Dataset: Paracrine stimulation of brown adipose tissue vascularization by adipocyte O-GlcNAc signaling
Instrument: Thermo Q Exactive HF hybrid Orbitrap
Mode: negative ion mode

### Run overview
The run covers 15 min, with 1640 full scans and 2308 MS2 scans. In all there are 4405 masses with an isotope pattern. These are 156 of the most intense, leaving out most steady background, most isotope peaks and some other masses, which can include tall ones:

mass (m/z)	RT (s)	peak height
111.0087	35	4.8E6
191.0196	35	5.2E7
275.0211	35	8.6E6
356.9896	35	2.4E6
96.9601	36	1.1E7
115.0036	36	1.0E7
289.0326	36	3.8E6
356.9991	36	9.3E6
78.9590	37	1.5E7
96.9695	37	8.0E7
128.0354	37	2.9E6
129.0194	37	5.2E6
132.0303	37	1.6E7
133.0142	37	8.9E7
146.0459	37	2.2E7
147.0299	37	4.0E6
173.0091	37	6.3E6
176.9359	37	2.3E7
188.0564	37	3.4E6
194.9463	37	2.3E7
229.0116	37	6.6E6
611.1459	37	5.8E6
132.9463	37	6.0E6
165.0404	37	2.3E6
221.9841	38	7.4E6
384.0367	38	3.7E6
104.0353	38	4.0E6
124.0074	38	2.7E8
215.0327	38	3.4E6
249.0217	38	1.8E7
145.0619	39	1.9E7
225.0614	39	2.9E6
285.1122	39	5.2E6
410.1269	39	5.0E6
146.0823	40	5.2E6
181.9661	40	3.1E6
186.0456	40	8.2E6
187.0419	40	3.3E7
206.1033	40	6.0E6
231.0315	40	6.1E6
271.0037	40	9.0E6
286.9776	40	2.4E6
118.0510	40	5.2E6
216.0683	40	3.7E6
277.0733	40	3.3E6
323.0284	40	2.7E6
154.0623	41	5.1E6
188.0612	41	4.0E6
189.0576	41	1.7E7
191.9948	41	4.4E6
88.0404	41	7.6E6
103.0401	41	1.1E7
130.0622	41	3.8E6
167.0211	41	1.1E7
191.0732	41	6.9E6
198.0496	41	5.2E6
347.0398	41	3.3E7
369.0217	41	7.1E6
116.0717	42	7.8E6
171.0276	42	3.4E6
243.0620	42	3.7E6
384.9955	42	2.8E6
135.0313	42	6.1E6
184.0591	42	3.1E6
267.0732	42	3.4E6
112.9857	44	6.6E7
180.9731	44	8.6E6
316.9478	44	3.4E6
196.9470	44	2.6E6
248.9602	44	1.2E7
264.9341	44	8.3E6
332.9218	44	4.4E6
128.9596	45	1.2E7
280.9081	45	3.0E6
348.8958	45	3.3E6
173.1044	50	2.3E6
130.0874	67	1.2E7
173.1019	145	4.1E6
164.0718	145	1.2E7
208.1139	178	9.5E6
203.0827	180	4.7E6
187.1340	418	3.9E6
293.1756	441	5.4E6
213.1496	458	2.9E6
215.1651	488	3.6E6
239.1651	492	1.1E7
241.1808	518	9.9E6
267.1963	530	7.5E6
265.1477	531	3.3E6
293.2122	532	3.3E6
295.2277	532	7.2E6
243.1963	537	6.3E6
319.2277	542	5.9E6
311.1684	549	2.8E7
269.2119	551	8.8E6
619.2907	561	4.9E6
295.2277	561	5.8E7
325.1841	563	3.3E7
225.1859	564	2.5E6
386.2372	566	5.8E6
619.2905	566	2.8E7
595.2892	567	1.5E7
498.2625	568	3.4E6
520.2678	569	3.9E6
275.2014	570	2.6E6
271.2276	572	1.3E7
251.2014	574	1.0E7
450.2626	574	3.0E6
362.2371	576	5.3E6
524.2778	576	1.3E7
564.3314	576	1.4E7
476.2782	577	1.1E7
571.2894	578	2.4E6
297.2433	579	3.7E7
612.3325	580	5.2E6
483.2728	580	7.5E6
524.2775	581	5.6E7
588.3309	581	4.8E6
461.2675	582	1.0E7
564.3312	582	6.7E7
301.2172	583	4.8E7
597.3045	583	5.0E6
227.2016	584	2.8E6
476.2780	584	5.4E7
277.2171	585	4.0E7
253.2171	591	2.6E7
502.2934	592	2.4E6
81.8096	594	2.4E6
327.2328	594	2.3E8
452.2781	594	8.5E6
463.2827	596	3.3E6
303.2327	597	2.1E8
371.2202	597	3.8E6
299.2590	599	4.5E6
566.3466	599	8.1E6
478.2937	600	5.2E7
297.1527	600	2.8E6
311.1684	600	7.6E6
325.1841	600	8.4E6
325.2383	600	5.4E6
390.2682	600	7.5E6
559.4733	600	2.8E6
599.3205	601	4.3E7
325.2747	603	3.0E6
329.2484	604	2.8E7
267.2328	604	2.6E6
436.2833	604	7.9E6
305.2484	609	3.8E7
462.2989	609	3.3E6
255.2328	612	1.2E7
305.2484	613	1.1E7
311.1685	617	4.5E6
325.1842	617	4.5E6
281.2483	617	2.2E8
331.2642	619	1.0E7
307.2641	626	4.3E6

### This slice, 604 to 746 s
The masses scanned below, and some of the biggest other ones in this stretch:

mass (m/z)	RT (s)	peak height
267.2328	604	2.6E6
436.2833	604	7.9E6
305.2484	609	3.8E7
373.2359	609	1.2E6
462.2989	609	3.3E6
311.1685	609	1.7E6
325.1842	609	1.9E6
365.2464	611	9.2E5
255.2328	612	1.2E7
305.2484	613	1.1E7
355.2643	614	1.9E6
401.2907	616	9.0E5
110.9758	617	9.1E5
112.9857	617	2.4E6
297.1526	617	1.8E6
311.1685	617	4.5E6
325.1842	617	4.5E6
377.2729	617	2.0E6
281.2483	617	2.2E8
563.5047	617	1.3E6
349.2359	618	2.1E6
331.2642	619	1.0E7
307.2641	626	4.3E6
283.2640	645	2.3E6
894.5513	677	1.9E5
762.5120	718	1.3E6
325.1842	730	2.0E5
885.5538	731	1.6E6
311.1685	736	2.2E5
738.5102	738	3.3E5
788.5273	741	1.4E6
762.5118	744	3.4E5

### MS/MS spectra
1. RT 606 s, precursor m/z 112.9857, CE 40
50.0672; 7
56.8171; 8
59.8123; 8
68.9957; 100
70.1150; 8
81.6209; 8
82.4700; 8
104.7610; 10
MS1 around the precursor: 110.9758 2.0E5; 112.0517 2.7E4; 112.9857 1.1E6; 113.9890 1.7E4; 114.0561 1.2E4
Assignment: [M-H]- of C2HF3O2, probably Trifluoroacetic acid, O=C(O)C(F)(F)F. Likely class: Carboxylic acids and derivatives. This scan alone may not settle the call.
Candidates for C2HF3O2 [M-H]-, with the chance of each: Trifluoroacetic acid, O=C(O)C(F)(F)F: 0.76; other: 0.24
Peaks: 68.9957 = CF3- loss of CO2

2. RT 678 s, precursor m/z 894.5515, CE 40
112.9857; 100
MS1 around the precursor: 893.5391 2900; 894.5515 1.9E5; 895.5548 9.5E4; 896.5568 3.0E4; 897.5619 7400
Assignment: Best ion formula, uncertain: C48H81NO12P-. Some main peaks are unassigned, so the spectrum may be mixed.

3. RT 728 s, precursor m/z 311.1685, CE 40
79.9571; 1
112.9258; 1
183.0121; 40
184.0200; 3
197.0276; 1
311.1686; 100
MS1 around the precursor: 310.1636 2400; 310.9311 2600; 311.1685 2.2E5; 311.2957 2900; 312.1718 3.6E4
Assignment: C17H27O3S-; most likely C17H28O3S as [M-H]-. No structure assigned. Likely class: Benzene and substituted derivatives.
Candidates for C17H28O3S [M-H]-, with the chance of each: 4-undecan-3-ylbenzenesulfonic acid, CCCCCCCCC(CC)c1ccc(S(=O)(=O)O)cc1: 0.13; 4-undecan-6-ylbenzenesulfonic acid, CCCCCC(CCCCC)c1ccc(S(=O)(=O)O)cc1: 0.11; C11-LAS, CCCCCCC(CCCC)c1ccc(S(=O)(=O)O)cc1: 0.07; 4-undecan-2-ylbenzenesulfonic acid, CCCCCCCCCC(C)c1ccc(S(=O)(=O)O)cc1: 0.07; other: 0.62
Peaks: 311.1686 = C17H27O3S- precursor; 183.0121 = C8H7O3S-

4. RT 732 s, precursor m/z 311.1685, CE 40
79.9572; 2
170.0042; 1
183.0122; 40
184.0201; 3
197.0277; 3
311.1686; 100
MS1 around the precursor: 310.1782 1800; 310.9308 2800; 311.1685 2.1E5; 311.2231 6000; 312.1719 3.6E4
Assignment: C17H27O3S-; most likely C17H28O3S as [M-H]-. No structure assigned. Likely class: Benzene and substituted derivatives.
Candidates for C17H28O3S [M-H]-, with the chance of each: 4-undecan-3-ylbenzenesulfonic acid, CCCCCCCCC(CC)c1ccc(S(=O)(=O)O)cc1: 0.13; 4-undecan-6-ylbenzenesulfonic acid, CCCCCC(CCCCC)c1ccc(S(=O)(=O)O)cc1: 0.11; C11-LAS, CCCCCCC(CCCC)c1ccc(S(=O)(=O)O)cc1: 0.07; 4-undecan-2-ylbenzenesulfonic acid, CCCCCCCCCC(C)c1ccc(S(=O)(=O)O)cc1: 0.07; other: 0.62
Peaks: 311.1686 = C17H27O3S- precursor; 197.0277 = C9H9O3S-; 183.0122 = C8H7O3S-

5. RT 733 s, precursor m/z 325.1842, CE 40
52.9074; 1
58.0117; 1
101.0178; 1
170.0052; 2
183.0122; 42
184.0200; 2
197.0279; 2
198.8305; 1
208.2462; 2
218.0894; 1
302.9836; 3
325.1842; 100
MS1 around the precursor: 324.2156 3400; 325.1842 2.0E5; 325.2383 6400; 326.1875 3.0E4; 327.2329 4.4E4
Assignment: C18H29O3S-; most likely C18H30O3S as [M-H]-. No structure assigned. Likely class: Benzene and substituted derivatives.
Candidates for C18H30O3S [M-H]-, with the chance of each: 4-dodecan-3-ylbenzenesulfonic acid, CCCCCCCCCC(CC)c1ccc(S(=O)(=O)O)cc1: 0.14; 4-dodecan-6-ylbenzenesulfonic acid, CCCCCCC(CCCCC)c1ccc(S(=O)(=O)O)cc1: 0.12; 4-dodecan-2-ylbenzenesulfonic acid, CCCCCCCCCCC(C)c1ccc(S(=O)(=O)O)cc1: 0.06; Dodecylbenzenesulfonic acid, CCCCCCCCCCCCc1ccc(S(=O)(=O)O)cc1: 0.05; other: 0.63
Peaks: 325.1842 = C18H29O3S- precursor; 183.0122 = C8H7O3S-

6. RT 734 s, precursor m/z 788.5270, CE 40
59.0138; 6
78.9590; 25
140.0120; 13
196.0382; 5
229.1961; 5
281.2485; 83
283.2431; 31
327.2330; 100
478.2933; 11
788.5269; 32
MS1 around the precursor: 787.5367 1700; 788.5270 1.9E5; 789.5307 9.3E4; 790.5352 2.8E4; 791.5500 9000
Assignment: Fragments are those of a phosphatidylethanolamine. Mass fits PE 18:1_22:6, C45H76NO8P, as [M-H]-. Double-bond positions are not determined.
Peaks: 788.5269 = C45H75NO8P- precursor; 478.2933 = C23H45NO7P-; 327.2330 = C22H31O2-; 283.2431 = C21H31-; 281.2485 = C18H33O2-; 229.1961 = C17H25-; 196.0382 = C5H11NO5P-; 140.0120 = C2H7NO4P-; 78.9590 = O3P-; 59.0138 = C2H3O2-

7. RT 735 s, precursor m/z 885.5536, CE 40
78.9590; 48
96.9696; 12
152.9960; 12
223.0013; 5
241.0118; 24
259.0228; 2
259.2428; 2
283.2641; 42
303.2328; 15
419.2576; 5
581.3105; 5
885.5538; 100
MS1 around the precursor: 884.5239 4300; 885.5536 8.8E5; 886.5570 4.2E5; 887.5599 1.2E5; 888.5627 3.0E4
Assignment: [M-H]- of PI 18:0_20:4, C47H83O13P (rule-based lipid annotation).
Peaks: 885.5538 = C47H82O13P- precursor; 581.3105 = C27H50O11P-; 303.2328 = C20H31O2-; 283.2641 = C18H35O2-; 241.0118 = C6H10O8P-; 223.0013 = C6H8O7P-; 152.9960 = C3H6O5P-; 96.9696 = H2O4P-; 78.9590 = O3P-

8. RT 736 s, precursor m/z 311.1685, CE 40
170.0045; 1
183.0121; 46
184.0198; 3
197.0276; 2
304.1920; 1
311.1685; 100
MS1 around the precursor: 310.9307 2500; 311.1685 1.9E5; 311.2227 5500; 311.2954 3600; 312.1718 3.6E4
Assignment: C17H27O3S-; most likely C17H28O3S as [M-H]-. No structure assigned. Likely class: Benzene and substituted derivatives.
Candidates for C17H28O3S [M-H]-, with the chance of each: 4-undecan-3-ylbenzenesulfonic acid, CCCCCCCCC(CC)c1ccc(S(=O)(=O)O)cc1: 0.13; 4-undecan-6-ylbenzenesulfonic acid, CCCCCC(CCCCC)c1ccc(S(=O)(=O)O)cc1: 0.11; C11-LAS, CCCCCCC(CCCC)c1ccc(S(=O)(=O)O)cc1: 0.07; 4-undecan-2-ylbenzenesulfonic acid, CCCCCCCCCC(C)c1ccc(S(=O)(=O)O)cc1: 0.07; other: 0.62
Peaks: 311.1685 = C17H27O3S- precursor; 183.0121 = C8H7O3S-

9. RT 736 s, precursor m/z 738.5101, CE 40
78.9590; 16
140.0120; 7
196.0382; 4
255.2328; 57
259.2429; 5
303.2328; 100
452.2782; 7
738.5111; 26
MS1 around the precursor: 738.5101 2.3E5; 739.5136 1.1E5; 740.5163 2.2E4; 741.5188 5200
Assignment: Fragments are those of a phosphatidylethanolamine. Mass fits PE 16:0_20:4, C41H74NO8P, as [M-H]-.
Peaks: 738.5111 = C41H73NO8P- precursor; 452.2782 = C21H43NO7P-; 303.2328 = C20H31O2-; 259.2429 = C19H31-; 255.2328 = C16H31O2-; 140.0120 = C2H7NO4P-; 78.9590 = O3P-

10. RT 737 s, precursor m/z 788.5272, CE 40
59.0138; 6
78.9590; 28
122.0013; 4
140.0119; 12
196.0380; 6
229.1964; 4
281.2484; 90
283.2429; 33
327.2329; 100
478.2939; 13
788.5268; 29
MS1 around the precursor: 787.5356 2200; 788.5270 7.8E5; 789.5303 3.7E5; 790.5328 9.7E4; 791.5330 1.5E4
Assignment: [M-H]- of PE 18:1_22:6, C45H76NO8P (rule-based lipid annotation).
Peaks: 788.5268 = C45H75NO8P- precursor; 327.2329 = C22H31O2-; 283.2429 = C21H31-; 281.2484 = C18H33O2-; 196.0380 = C5H11NO5P-; 140.0119 = C2H7NO4P-; 78.9590 = O3P-; 59.0138 = C2H3O2-

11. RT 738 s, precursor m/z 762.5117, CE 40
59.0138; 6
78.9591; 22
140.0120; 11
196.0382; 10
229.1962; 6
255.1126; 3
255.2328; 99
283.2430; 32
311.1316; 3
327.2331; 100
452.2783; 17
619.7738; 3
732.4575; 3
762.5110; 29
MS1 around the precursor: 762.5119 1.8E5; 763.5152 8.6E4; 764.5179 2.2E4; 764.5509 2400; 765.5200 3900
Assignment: [M-H]- of PE 16:0_22:6, C43H74NO8P (rule-based lipid annotation).
Peaks: 762.5110 = C43H73NO8P- precursor; 327.2331 = C22H31O2-; 283.2430 = C21H31-; 255.2328 = C16H31O2-; 229.1962 = C17H25-; 196.0382 = C5H11NO5P-; 140.0120 = C2H7NO4P-; 78.9591 = O3P-; 59.0138 = C2H3O2-

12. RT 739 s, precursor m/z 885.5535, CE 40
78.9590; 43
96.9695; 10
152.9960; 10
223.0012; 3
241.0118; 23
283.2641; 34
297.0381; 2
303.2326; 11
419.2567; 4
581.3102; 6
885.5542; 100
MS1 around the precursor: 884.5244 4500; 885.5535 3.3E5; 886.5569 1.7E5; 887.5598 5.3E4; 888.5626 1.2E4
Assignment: [M-H]- of PI 18:0_20:4, C47H83O13P (rule-based lipid annotation).
Peaks: 885.5542 = C47H82O13P- precursor; 581.3102 = C27H50O11P-; 419.2567 = C21H40O6P-; 303.2326 = C20H31O2-; 283.2641 = C18H35O2-; 241.0118 = C6H10O8P-; 223.0012 = C6H8O7P-; 152.9960 = C3H6O5P-; 96.9695 = H2O4P-; 78.9590 = O3P-

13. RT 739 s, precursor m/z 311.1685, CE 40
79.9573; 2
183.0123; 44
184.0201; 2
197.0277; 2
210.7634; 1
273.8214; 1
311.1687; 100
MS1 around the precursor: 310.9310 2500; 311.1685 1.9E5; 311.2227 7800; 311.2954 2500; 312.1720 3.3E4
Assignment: C17H27O3S-; most likely C17H28O3S as [M-H]-. No structure assigned. Likely class: Benzene and substituted derivatives.
Candidates for C17H28O3S [M-H]-, with the chance of each: 4-undecan-3-ylbenzenesulfonic acid, CCCCCCCCC(CC)c1ccc(S(=O)(=O)O)cc1: 0.13; 4-undecan-6-ylbenzenesulfonic acid, CCCCCC(CCCCC)c1ccc(S(=O)(=O)O)cc1: 0.11; C11-LAS, CCCCCCC(CCCC)c1ccc(S(=O)(=O)O)cc1: 0.07; 4-undecan-2-ylbenzenesulfonic acid, CCCCCCCCCC(C)c1ccc(S(=O)(=O)O)cc1: 0.07; other: 0.62
Peaks: 311.1687 = C17H27O3S- precursor; 197.0277 = C9H9O3S-; 183.0123 = C8H7O3S-

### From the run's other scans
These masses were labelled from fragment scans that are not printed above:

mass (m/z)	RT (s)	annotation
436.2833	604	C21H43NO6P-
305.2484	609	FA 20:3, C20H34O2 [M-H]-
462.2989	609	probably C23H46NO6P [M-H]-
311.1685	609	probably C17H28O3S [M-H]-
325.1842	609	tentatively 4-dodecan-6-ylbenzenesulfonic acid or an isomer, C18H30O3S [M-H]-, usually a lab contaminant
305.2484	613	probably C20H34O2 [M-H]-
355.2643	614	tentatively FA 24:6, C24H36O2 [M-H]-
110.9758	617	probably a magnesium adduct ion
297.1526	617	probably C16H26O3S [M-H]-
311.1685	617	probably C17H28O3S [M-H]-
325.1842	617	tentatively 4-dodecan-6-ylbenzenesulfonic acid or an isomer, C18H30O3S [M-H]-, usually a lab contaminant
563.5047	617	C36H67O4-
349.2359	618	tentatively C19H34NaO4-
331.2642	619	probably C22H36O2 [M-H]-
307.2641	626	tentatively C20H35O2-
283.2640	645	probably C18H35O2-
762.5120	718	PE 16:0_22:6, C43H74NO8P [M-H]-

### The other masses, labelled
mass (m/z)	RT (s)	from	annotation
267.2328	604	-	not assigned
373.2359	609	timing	probably [M-H+HCOONa]- of the molecule that gives 305.2484 (FA 20:3)
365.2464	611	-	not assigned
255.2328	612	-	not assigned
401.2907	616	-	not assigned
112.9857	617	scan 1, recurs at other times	likely Trifluoroacetic acid, C2HF3O2 [M-H]-, usually a lab contaminant (perhaps background, or a peak's tail)
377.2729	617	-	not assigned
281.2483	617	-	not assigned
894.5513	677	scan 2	tentatively C48H81NO12P- (the spectrum may be mixed)
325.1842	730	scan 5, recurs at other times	probably C18H30O3S [M-H]- (perhaps background, or a peak's tail)
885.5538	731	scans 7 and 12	PI 18:0_20:4, C47H83O13P [M-H]-
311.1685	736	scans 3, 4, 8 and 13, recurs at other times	probably C17H28O3S [M-H]- (perhaps background, or a peak's tail)
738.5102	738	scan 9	PE 16:0_20:4, C41H74NO8P [M-H]-
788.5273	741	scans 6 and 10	PE 18:1_22:6, C45H76NO8P [M-H]-
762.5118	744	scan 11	PE 16:0_22:6, C43H74NO8P [M-H]-

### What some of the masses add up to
- At 609 s, 2 masses probably come from one molecule, FA 20:3 (C20H34O2): 305.2484 [M-H]- and 373.2359 [M-H+HCOONa]-.